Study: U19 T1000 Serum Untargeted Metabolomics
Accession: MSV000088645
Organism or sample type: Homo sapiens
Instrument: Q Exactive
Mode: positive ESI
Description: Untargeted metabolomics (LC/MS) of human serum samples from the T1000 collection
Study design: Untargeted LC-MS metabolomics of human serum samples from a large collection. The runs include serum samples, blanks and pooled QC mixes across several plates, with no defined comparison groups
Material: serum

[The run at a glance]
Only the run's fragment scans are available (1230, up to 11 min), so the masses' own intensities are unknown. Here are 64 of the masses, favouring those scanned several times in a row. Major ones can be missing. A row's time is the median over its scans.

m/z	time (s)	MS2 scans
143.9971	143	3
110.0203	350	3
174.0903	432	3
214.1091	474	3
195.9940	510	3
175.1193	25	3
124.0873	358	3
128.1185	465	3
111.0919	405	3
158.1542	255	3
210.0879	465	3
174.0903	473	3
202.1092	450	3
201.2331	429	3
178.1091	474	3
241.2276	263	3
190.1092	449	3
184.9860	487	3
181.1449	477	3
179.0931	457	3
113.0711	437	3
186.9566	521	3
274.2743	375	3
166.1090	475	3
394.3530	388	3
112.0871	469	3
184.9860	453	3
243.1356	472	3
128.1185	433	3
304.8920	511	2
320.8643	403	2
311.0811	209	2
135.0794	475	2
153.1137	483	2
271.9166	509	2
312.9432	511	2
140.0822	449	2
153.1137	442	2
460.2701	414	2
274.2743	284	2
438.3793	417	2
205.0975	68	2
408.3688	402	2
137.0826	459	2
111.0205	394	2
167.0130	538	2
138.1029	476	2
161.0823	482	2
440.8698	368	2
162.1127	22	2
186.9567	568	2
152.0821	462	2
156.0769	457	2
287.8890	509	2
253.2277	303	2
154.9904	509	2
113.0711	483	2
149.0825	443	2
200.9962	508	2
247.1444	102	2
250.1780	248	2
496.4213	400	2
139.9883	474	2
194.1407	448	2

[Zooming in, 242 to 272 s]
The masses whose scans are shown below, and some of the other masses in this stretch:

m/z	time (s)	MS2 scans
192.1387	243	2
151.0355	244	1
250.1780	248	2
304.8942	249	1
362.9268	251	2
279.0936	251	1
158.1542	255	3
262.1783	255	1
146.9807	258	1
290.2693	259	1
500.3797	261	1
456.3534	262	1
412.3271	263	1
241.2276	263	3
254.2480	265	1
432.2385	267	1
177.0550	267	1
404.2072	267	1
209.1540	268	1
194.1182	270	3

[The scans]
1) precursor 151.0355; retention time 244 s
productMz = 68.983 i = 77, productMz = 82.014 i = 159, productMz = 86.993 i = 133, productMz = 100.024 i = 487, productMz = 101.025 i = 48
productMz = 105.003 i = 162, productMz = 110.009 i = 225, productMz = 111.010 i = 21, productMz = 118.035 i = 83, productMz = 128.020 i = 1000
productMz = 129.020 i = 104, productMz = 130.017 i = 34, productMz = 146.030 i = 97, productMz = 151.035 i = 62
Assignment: Likely magnesium adduct ion: MgC5H7N2O2+. Estimated probability 0.79.

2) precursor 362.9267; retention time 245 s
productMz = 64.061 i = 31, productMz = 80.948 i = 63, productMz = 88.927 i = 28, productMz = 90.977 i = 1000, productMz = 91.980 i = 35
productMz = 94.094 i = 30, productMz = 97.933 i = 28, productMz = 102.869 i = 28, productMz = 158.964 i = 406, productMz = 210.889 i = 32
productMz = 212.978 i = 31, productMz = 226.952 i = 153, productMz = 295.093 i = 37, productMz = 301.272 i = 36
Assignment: Reads as salt cluster ion. Estimated probability 0.94.

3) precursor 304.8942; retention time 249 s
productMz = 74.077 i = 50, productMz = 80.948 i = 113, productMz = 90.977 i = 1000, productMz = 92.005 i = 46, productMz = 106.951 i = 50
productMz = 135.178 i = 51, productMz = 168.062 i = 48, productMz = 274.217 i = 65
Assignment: Reads as inorganic or metal-containing ion. This scan alone may not settle the call. Estimated probability 0.78.

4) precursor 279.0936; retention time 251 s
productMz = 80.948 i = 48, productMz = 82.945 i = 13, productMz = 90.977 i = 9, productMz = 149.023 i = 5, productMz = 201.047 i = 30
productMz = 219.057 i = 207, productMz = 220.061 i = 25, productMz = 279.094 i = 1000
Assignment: Tentative composition C18H16OP+.

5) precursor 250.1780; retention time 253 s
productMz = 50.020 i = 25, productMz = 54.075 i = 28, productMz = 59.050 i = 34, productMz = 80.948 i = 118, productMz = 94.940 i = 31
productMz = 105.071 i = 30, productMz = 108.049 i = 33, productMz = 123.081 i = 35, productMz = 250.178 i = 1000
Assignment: Composition C13H25NNaO2+; not identified further. This ion alone may not settle the call.

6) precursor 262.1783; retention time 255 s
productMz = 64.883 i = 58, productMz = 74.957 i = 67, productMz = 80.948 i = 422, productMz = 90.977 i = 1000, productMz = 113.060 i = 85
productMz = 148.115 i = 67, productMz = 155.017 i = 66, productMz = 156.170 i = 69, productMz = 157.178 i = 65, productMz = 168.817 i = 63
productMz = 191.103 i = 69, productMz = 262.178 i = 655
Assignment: Reads as inorganic or metal-containing ion. This scan alone may not settle the call. Estimated probability 0.78.

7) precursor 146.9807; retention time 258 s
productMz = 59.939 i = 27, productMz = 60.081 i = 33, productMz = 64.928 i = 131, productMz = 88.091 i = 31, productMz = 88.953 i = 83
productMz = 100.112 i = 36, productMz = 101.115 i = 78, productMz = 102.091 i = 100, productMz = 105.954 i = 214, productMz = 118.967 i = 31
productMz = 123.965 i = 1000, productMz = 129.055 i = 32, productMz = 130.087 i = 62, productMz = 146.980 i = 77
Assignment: Reads as inorganic or metal-containing ion. Estimated probability 0.80.

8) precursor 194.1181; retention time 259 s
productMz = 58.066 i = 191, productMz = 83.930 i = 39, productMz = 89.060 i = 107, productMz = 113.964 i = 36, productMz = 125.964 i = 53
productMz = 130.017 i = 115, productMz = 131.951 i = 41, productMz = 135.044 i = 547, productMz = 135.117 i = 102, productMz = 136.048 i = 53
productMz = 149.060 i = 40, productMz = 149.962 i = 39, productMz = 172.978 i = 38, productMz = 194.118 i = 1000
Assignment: Tentative composition C11H16NO2+. Estimated probability 0.62.
Ranked candidates: (3-carboxyphenyl)methyl-trimethylazanium, C[N+](C)(C)Cc1cccc(C(=O)O)c1 as [M]+ (34%); (4-carboxyphenyl)methyl-trimethylazanium, C[N+](C)(C)Cc1ccc(C(=O)O)cc1 as [M]+ (12%); 1,3-Benzodioxolylbutanamine, CCC(N)Cc1ccc2c(c1)OCO2 as [M+H]+ (5%); something else (49%)
Peak formulas, by exact mass: 194.118 C11H16NO2+ (precursor); 149.060 C9H9O2+ (C2H7N lost); 135.117 C10H15+ (CHNO2 lost); 135.044 C8H7O2+ (C3H9N lost); 58.066 C3H8N+

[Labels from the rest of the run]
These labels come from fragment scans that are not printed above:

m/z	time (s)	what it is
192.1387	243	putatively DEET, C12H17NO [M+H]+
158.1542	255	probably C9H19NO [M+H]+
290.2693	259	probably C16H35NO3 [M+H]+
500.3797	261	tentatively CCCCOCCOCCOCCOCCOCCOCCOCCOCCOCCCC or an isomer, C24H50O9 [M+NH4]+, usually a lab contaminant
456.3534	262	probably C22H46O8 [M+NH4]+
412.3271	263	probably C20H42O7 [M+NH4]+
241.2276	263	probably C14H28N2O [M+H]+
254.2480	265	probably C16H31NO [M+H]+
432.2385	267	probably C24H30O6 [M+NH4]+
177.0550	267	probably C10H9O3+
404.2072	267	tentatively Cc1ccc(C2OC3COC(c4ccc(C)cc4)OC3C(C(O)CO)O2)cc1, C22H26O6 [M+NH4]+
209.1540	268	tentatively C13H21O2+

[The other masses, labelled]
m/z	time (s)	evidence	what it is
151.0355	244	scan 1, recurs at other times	probably a magnesium adduct ion (perhaps background, or a peak's tail)
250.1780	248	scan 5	probably C13H25NNaO2+
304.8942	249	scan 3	probably an inorganic or metal-containing ion
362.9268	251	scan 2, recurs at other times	probably a salt cluster ion (perhaps background, or a peak's tail)
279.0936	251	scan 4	tentatively C18H16OP+
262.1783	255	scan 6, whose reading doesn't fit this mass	no label
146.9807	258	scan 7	probably an inorganic or metal-containing ion
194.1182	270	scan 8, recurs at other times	tentatively C11H16NO2+ (perhaps background, or a peak's tail)